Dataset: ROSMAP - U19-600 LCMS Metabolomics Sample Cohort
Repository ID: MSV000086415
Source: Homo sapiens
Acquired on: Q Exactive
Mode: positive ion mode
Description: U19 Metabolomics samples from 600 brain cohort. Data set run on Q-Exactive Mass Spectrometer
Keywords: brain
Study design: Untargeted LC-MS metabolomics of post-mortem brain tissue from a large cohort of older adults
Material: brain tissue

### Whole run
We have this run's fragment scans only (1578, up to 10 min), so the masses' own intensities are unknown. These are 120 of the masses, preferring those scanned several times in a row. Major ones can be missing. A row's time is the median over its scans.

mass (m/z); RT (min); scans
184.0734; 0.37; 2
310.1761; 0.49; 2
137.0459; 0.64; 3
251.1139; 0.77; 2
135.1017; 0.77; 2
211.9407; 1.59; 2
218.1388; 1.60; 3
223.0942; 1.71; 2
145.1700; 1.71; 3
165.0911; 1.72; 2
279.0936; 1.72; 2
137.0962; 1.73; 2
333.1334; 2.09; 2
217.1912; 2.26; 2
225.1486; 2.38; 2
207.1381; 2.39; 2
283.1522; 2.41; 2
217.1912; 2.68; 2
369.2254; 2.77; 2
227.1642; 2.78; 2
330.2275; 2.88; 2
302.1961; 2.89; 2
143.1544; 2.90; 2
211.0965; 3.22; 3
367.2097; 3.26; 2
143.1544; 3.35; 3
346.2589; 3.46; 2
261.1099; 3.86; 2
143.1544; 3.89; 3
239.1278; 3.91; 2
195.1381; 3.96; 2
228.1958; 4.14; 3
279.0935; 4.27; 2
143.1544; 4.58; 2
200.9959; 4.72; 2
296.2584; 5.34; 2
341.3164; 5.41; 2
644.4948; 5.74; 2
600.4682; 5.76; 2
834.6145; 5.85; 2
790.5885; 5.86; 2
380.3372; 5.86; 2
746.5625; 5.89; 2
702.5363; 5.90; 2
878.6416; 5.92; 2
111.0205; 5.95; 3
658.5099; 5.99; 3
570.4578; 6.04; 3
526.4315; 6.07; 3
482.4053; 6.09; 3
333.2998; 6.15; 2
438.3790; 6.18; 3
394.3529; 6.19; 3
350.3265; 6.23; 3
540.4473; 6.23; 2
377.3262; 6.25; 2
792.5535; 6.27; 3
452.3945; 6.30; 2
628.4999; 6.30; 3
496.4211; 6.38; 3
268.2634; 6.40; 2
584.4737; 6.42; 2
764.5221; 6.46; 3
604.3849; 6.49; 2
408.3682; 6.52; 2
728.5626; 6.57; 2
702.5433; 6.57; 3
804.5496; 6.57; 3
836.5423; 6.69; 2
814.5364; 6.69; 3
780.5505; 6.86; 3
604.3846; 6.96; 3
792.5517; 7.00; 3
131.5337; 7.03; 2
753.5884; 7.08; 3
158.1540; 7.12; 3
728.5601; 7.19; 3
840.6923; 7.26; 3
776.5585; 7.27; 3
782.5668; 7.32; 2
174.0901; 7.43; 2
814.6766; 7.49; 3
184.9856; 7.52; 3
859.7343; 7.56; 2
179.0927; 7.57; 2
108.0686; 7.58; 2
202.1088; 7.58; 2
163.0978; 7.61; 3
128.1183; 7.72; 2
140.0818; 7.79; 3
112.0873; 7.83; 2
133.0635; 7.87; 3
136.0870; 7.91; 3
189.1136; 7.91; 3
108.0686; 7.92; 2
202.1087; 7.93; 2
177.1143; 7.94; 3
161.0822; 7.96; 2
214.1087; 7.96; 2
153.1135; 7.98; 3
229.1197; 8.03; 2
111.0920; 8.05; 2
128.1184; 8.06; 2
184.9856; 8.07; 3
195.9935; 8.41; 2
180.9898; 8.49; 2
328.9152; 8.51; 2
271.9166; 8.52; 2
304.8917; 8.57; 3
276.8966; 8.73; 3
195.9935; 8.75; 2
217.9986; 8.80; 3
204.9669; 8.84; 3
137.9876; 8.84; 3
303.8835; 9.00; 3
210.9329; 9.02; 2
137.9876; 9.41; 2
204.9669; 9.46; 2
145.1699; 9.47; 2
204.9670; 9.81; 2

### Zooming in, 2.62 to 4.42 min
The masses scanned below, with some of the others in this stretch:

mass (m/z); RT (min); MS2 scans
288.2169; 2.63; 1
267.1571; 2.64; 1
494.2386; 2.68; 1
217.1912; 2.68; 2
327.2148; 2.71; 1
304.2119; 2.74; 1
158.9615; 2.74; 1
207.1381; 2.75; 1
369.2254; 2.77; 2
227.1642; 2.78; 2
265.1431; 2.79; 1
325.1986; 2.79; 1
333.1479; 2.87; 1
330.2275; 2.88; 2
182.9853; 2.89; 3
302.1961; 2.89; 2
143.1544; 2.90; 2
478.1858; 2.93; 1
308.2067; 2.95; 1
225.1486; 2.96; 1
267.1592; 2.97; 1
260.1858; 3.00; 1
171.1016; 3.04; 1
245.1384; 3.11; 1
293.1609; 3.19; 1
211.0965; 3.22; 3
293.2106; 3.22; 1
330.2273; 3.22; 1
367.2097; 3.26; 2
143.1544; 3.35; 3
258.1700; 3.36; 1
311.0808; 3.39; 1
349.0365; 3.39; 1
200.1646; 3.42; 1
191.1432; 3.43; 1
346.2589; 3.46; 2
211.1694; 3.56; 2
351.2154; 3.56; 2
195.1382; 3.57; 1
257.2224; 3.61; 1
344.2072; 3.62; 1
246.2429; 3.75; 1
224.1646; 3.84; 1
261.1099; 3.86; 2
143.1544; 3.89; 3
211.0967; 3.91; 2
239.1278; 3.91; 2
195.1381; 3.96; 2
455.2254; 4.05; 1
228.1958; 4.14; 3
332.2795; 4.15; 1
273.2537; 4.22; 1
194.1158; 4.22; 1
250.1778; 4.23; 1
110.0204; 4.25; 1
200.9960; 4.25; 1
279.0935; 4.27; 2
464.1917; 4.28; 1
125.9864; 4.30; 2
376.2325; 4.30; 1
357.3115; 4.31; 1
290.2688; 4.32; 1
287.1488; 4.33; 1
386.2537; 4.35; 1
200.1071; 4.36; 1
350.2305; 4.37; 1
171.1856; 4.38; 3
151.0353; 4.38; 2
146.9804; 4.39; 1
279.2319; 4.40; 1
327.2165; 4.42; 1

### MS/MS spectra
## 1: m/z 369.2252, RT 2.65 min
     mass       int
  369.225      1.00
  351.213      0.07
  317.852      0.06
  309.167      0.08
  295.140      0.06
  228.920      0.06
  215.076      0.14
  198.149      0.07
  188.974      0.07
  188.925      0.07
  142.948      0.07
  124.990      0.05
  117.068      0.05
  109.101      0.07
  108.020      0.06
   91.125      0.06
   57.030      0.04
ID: Best ion formula, uncertain: C18H34NaO6+. A better scan would help confirm this.

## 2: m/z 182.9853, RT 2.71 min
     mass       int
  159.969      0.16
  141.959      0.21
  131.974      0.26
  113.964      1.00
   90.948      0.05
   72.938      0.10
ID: Likely inorganic or metal-containing ion. (p = 0.80)

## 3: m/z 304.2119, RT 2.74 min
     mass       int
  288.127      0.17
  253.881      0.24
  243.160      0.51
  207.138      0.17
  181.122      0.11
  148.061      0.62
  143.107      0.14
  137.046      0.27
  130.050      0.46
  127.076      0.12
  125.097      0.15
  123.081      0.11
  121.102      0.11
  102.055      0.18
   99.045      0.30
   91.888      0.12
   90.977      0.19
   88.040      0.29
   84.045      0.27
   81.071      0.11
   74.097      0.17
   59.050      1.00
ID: Best ion formula, uncertain: C15H30NO5+. (p = 0.63).
Peak assignments: 59.050: C3H7O+; 81.071: C6H9+; 99.045: C5H7O2+; 121.102: C9H13+; 123.081: C8H11O+; 125.097: C8H13O+; 127.076: C7H11O2+; 143.107: C8H15O2+; 207.138: C13H19O2+; 243.160: C13H23O4+

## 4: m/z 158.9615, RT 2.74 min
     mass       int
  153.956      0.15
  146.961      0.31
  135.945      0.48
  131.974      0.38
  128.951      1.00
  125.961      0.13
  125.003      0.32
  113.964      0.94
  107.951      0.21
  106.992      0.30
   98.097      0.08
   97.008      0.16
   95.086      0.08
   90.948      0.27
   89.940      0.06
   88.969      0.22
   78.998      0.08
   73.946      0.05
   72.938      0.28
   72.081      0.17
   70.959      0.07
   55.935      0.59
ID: Likely salt cluster ion. (p = 0.80)

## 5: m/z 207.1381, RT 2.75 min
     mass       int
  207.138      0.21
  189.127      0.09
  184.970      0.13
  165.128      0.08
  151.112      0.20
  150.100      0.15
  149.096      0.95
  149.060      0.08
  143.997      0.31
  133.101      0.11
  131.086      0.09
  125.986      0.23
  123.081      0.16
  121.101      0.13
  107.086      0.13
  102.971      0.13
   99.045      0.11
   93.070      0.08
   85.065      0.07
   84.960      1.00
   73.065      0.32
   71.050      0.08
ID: The ion is C13H19O2+. Possibly formed in the source. (p = 0.99).
Peak assignments: 71.050: C4H7O+; 73.065: C4H9O+; 85.065: C5H9O+; 93.070: C7H9+; 99.045: C5H7O2+; 107.086: C8H11+; 121.101: C9H13+; 123.081: C8H11O+; 131.086: C10H11+; 133.101: C10H13+; 149.060: C9H9O2+; 149.096: C10H13O+; 151.112: C10H15O+; 165.128: C11H17O+; 189.127: C13H17O+; 207.138: C13H19O2+ (precursor)

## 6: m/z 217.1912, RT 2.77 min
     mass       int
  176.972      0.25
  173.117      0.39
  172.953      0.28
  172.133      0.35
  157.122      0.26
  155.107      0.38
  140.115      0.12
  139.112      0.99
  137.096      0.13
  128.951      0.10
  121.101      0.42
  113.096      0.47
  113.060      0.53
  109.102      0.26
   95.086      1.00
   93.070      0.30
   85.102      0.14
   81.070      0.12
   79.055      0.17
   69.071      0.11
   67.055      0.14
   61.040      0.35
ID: Best ion formula, uncertain: C11H25N2O2+. This ion alone may not settle the call. (p = 0.86).
Peak assignments: 67.055: C5H7+; 69.071: C5H9+; 79.055: C6H7+; 81.070: C6H9+; 85.102: C6H13+; 93.070: C7H9+; 95.086: C7H11+; 109.102: C8H13+; 113.060: C6H9O2+; 113.096: C7H13O+; 121.101: C9H13+; 139.112: C9H15O+; 157.122: C9H17O2+; 172.133: C9H18NO2+

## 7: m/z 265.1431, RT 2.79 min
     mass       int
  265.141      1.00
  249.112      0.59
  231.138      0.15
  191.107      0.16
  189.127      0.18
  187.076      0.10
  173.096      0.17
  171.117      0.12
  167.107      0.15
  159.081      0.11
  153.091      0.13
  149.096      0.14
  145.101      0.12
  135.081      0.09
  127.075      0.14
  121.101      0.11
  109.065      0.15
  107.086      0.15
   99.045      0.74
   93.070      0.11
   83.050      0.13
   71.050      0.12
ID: Fragments with one fitting formula: 173.096 C12H13O+, 159.081 C11H11O+, 149.096 C10H13O+, 145.101 C11H13+, 135.081 C9H11O+, 127.075 C7H11O2+, 121.101 C9H13+, 109.065 C7H9O+, 107.086 C8H11+, 99.045 C5H7O2+, 93.070 C7H9+, 83.050 C5H7O+, 71.050 C4H7O+.

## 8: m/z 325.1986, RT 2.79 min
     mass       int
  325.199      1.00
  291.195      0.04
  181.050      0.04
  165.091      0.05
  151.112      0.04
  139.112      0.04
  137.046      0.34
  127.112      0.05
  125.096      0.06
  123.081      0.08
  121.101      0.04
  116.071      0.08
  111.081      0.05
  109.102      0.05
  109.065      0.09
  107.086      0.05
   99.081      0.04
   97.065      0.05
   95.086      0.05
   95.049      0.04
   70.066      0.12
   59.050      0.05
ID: Fragments with one fitting formula: 139.112 C9H15O+, 137.046 C5H5N4O+, 127.112 C8H15O+, 125.096 C8H13O+, 123.081 C8H11O+, 121.101 C9H13+, 116.071 C5H10NO2+, 111.081 C7H11O+, 109.102 C8H13+, 109.065 C7H9O+, 107.086 C8H11+, 99.081 C6H11O+, 97.065 C6H9O+, 95.086 C7H11+, 95.049 C6H7O+.

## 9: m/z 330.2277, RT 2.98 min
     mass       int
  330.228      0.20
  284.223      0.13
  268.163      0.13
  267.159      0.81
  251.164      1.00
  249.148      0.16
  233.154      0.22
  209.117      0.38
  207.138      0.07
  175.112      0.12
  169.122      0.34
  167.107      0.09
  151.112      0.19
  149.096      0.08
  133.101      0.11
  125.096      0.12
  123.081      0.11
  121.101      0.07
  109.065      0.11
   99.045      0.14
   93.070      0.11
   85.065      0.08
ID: Ion C17H32NO5+, likely [M+NH4]+ of C17H28O5; structure open. (p = 0.85).
Chance of each structure for C17H28O5 [M+NH4]+: Arteether, CCOC1OC2OC3(C)CCC4C(C)CCC(C1C)C24OO3 (0.23); not listed (0.77)
Peak assignments: 85.065: C5H9O+; 93.070: C7H9+; 99.045: C5H7O2+; 109.065: C7H9O+; 121.101: C9H13+; 123.081: C8H11O+; 125.096: C8H13O+; 133.101: C10H13+; 149.096: C10H13O+; 151.112: C10H15O+; 167.107: C10H15O2+; 169.122: C10H17O2+; 175.112: C12H15O+; 233.154: C15H21O2+; 249.148: C15H21O3+; 251.164: C15H23O3+; 267.159: C15H23O4+; 284.223: C16H30NO3+; 330.228: C17H32NO5+ (precursor)

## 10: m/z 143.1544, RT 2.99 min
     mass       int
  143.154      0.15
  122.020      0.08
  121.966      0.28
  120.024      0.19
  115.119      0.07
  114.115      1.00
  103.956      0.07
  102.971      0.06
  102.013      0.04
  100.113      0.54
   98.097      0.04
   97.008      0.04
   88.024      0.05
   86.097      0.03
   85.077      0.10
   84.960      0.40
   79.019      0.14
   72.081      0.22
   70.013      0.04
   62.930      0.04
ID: Ion C8H19N2+, likely [M+H]+ of C8H18N2; structure open. (p = 0.73).
Peak assignments: 72.081: C4H10N+; 85.077: C4H9N2+; 98.097: C6H12N+; 100.113: C6H14N+; 143.154: C8H19N2+ (precursor)

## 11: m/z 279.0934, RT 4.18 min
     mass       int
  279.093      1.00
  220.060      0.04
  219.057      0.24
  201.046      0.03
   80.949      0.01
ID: Best ion formula, uncertain: C18H16OP+.

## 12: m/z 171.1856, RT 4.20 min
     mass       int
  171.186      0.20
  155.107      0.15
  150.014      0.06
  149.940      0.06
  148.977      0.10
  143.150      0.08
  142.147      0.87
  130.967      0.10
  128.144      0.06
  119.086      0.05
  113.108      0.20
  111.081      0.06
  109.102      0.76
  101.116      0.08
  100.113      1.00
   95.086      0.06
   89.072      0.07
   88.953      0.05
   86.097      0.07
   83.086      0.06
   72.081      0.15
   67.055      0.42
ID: Ion C10H23N2+, likely [M+H]+ of C10H22N2; structure open. (p = 0.84).
Peak assignments: 67.055: C5H7+; 72.081: C4H10N+; 83.086: C6H11+; 86.097: C5H12N+; 100.113: C6H14N+; 113.108: C6H13N2+; 128.144: C8H18N+; 171.186: C10H23N2+ (precursor)

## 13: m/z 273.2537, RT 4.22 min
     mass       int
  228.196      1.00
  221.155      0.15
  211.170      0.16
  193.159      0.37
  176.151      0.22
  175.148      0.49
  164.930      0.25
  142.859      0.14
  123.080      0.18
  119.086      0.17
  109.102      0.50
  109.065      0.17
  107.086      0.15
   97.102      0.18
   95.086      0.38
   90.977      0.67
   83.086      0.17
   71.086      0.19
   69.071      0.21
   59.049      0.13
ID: Precursor loses C2H7N to 228.196. Fragments with one fitting formula: 97.102 C7H13+, 83.086 C6H11+, 59.049 C3H7O+.

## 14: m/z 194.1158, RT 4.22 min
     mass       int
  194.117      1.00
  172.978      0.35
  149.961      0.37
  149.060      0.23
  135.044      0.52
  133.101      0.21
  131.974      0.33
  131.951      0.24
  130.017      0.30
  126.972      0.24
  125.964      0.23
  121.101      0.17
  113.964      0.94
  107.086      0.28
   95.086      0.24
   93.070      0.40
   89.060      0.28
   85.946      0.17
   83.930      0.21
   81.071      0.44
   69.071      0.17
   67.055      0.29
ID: Best ion formula, uncertain: C9H17NNaO2+. This ion alone may not settle the call. Much of the strong signal is not assigned to this ion.

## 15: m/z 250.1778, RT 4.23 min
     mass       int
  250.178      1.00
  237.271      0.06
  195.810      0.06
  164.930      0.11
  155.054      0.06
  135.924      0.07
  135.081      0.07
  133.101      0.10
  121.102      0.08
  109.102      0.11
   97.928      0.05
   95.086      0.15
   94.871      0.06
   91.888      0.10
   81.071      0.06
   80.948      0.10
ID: The ion is C13H25NNaO2+. This ion alone may not settle the call.

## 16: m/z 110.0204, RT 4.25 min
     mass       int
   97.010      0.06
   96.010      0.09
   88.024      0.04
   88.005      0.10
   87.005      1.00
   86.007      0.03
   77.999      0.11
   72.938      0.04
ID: Likely inorganic or metal-containing ion. A better scan would help confirm this. (p = 0.89)

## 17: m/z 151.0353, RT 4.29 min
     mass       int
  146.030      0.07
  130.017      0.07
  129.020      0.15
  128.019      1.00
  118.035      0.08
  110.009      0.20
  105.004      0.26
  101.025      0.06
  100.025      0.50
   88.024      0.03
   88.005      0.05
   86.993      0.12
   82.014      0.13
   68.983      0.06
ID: Probably not a sample metabolite as such: magnesium adduct ion, MgC5H7N2O2+. (p = 0.79)

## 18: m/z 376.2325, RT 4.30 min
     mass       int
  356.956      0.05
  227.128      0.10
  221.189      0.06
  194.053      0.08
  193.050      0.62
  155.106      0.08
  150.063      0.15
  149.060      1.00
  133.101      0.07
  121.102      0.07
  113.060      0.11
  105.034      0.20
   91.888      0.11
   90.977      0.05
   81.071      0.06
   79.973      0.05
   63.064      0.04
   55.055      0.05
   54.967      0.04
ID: Fragments with one fitting formula: 133.101 C10H13+, 121.102 C9H13+, 113.060 C6H9O2+, 81.071 C6H9+.

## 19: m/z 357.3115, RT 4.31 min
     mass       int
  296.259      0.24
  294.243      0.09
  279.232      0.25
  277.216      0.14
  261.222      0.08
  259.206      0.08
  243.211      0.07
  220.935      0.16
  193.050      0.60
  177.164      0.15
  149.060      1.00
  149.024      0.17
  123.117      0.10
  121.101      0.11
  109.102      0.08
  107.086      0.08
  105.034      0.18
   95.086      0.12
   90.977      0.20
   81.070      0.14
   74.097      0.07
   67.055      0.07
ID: Best ion formula, uncertain: C20H41N2O3+. The call may need more than this one scan. (p = 0.63).
Chance of each structure for C20H40N2O3 [M+H]+: carboxymethyl-dimethyl-[3-(tridecanoylamino)propyl]azanium, CCCCCCCCCCCCC(=O)NCCC[N+](C)(C)CC(=O)[O-] (0.18); 2,5-diaminopentanoic acid pentadecanoic acid, CCCCCCCCCCCCCCC(=O)NC(CCCN)C(=O)O (0.12); not listed (0.70)
Peak assignments: 67.055: C5H7+; 74.097: C4H12N+; 81.070: C6H9+; 95.086: C7H11+; 105.034: C7H5O+; 107.086: C8H11+; 109.102: C8H13+; 121.101: C9H13+; 123.117: C9H15+; 149.060: C9H9O2+; 177.164: C13H21+; 243.211: C18H27+; 261.222: C18H29O+; 279.232: C18H31O2+; 294.243: C18H32NO2+; 296.259: C18H34NO2+

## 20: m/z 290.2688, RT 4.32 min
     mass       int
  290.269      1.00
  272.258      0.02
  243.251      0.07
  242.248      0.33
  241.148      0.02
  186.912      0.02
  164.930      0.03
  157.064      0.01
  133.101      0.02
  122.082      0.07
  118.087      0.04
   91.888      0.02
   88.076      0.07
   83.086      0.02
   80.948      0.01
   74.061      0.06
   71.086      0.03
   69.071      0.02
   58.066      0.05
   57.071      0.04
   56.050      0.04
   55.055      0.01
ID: Best ion formula, uncertain: C16H36NO3+. (p = 0.86).
Peak assignments: 55.055: C4H7+; 56.050: C3H6N+; 57.071: C4H9+; 58.066: C3H8N+; 69.071: C5H9+; 71.086: C5H11+; 74.061: C3H8NO+; 83.086: C6H11+; 88.076: C4H10NO+; 118.087: C5H12NO2+; 122.082: C4H12NO3+; 133.101: C10H13+; 242.248: C15H32NO+; 290.269: C16H36NO3+ (precursor)

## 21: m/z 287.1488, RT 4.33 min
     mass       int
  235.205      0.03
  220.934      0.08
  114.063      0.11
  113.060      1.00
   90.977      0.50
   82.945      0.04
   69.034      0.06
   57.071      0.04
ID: [M+H]+ of C14H22O6, probably C=C(C)C(=O)OCCOCCOCCOC(=O)C(=C)C. (p = 0.71).
Chance of each structure for C14H22O6 [M+H]+: C=C(C)C(=O)OCCOCCOCCOC(=O)C(=C)C (0.71); not listed (0.29)
Peak assignments: 69.034: C4H5O+ (piece *C(=O)C(=C)C); 113.060: C6H9O2+ (piece *CCOC(=O)C(=C)C)

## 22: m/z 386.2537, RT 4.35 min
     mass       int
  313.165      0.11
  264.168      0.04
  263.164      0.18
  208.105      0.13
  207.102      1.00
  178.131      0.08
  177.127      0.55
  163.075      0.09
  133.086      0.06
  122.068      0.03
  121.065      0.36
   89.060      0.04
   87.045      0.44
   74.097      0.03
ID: [M+NH4]+ of C20H32O6, probably Cc1cc(CCC(=O)OCCOCCOCCO)cc(C(C)(C)C)c1O. (p = 0.79).
Chance of each structure for C20H32O6 [M+NH4]+: Cc1cc(CCC(=O)OCCOCCOCCO)cc(C(C)(C)C)c1O (0.79); not listed (0.21)
Peak assignments: 87.045: C4H7O2+; 89.060: C4H9O2+ (piece *CCOCCO); 121.065: C8H9O+; 133.086: C6H13O3+ (piece *CCOCCOCCO); 163.075: C10H11O2+; 177.127: C12H17O+ (piece *Cc1cc(C)c(O)c(C(C)(C)C)c1); 207.102: C12H15O3+; 313.165: C16H25O6+ (piece *c1cc(CCC(=O)OCCOCCOCCO)cc(C)c1O)

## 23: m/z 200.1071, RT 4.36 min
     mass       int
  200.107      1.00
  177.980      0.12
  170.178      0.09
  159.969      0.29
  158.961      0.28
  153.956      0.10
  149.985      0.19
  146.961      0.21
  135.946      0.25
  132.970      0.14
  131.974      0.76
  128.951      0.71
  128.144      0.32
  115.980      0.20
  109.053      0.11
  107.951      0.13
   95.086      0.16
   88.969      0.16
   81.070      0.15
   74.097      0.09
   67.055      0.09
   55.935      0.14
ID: Best ion formula, uncertain: C13H14NO+. The call may need more than this one scan. Much of the strong signal is not assigned to this ion.

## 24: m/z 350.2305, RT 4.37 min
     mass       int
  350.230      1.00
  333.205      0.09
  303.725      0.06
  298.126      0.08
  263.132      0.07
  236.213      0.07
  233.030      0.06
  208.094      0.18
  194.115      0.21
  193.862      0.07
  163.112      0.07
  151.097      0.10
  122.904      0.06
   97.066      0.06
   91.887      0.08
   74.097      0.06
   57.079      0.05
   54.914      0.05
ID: Best ion formula, uncertain: C18H33NNaO4+. A better scan would help confirm this. (p = 0.84).
Peak assignments: 74.097: C4H12N+; 97.066: C6H9O+; 151.097: C6H15O4+; 163.112: C11H15O+; 194.115: C9H17NNaO2+; 208.094: C9H15NNaO3+; 333.205: C18H30NaO4+; 350.230: C18H33NNaO4+ (precursor)

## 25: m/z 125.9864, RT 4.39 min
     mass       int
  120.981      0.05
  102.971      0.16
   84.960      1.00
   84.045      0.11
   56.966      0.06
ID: Probably not a sample metabolite as such: calcium adduct ion, CaC3H4NO2+. (p = 0.65)

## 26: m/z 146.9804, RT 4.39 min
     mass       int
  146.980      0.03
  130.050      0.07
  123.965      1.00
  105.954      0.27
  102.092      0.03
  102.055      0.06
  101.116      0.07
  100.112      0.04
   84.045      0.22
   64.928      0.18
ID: Likely inorganic or metal-containing ion. (p = 0.80)

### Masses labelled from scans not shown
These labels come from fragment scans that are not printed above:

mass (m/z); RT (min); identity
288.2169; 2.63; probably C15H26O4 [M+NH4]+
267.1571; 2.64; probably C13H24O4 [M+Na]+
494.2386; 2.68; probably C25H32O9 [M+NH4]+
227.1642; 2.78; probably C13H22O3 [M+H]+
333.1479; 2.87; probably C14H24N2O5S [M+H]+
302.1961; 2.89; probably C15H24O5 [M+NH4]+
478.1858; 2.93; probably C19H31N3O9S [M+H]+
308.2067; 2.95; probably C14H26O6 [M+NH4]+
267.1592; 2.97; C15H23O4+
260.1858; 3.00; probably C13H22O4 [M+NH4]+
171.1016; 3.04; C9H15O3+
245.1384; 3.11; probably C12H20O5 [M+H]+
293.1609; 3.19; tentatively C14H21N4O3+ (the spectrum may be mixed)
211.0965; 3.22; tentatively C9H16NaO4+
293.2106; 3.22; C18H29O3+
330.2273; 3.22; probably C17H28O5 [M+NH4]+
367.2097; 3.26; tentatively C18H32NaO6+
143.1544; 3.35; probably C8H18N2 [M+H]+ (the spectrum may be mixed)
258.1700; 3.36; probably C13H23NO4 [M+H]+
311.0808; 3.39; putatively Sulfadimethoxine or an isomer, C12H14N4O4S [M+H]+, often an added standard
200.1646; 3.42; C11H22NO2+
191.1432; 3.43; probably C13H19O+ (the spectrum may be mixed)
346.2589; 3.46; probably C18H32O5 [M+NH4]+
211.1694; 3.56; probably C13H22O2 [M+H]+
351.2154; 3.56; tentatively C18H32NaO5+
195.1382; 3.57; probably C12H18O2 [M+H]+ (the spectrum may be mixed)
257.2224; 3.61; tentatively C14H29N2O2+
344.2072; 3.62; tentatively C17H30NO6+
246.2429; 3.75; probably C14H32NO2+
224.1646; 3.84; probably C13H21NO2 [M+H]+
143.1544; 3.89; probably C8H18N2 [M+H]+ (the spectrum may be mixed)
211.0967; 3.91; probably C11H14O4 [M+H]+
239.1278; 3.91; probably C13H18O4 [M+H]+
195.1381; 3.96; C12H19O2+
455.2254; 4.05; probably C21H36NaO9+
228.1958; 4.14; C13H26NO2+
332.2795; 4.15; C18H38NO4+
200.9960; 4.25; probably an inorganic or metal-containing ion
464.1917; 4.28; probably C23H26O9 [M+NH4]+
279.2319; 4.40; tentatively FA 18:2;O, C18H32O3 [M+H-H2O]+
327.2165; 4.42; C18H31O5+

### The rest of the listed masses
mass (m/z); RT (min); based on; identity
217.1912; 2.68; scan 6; tentatively C11H25N2O2+
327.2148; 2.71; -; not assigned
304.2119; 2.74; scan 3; tentatively C15H30NO5+
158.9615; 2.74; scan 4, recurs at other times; probably a salt cluster ion (perhaps background, or a peak's tail)
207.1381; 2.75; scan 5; C13H19O2+
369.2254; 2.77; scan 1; tentatively C18H34NaO6+
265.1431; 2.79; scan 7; not assigned
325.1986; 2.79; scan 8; not assigned
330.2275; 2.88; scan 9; probably C17H28O5 [M+NH4]+
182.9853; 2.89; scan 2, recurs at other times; probably an inorganic or metal-containing ion (perhaps background, or a peak's tail)
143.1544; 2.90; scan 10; probably C8H18N2 [M+H]+
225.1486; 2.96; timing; probably [M+H-H2O]+ of the molecule that gives 260.1858 (C13H22O4)
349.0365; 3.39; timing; probably [M+K]+ of the molecule that gives 311.0808 (putatively Sulfadimethoxine or an isomer), often an added standard
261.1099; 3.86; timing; probably [M+Na]+ of the molecule that gives 239.1278 (C13H18O4)
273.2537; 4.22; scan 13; not assigned
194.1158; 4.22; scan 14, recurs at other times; tentatively C9H17NNaO2+ (the spectrum may be mixed) (perhaps background, or a peak's tail)
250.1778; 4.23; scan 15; probably C13H25NNaO2+
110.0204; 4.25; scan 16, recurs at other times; probably an inorganic or metal-containing ion (perhaps background, or a peak's tail)
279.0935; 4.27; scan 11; tentatively C18H16OP+
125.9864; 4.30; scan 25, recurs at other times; probably a calcium adduct ion (perhaps background, or a peak's tail)
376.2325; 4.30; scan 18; not assigned
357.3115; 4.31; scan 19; tentatively C20H41N2O3+
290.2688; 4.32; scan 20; tentatively C16H36NO3+
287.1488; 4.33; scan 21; likely C=C(C)C(=O)OCCOCCOCCOC(=O)C(=C)C, C14H22O6 [M+H]+, usually a lab contaminant
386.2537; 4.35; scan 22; likely Cc1cc(CCC(=O)OCCOCCOCCO)cc(C(C)(C)C)c1O, C20H32O6 [M+NH4]+, usually a lab contaminant
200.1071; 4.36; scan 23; tentatively C13H14NO+ (the spectrum may be mixed)
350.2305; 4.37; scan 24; tentatively C18H33NNaO4+
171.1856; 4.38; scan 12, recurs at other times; probably C10H22N2 [M+H]+ (perhaps background, or a peak's tail)
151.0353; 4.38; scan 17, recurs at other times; probably a magnesium adduct ion (perhaps background, or a peak's tail)
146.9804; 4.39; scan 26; probably an inorganic or metal-containing ion

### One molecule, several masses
- At 3.00 min, 2 masses probably come from one molecule, C13H22O4: 260.1858 [M+NH4]+ and 225.1486 [M+H-H2O]+.
- At 3.39 min, 2 masses probably come from one molecule, putatively Sulfadimethoxine or an isomer (C12H14N4O4S), often an added standard: 311.0808 [M+H]+ and 349.0365 [M+K]+.
- At 3.91 min, 2 masses probably come from one molecule, C13H18O4: 239.1278 [M+H]+ and 261.1099 [M+Na]+.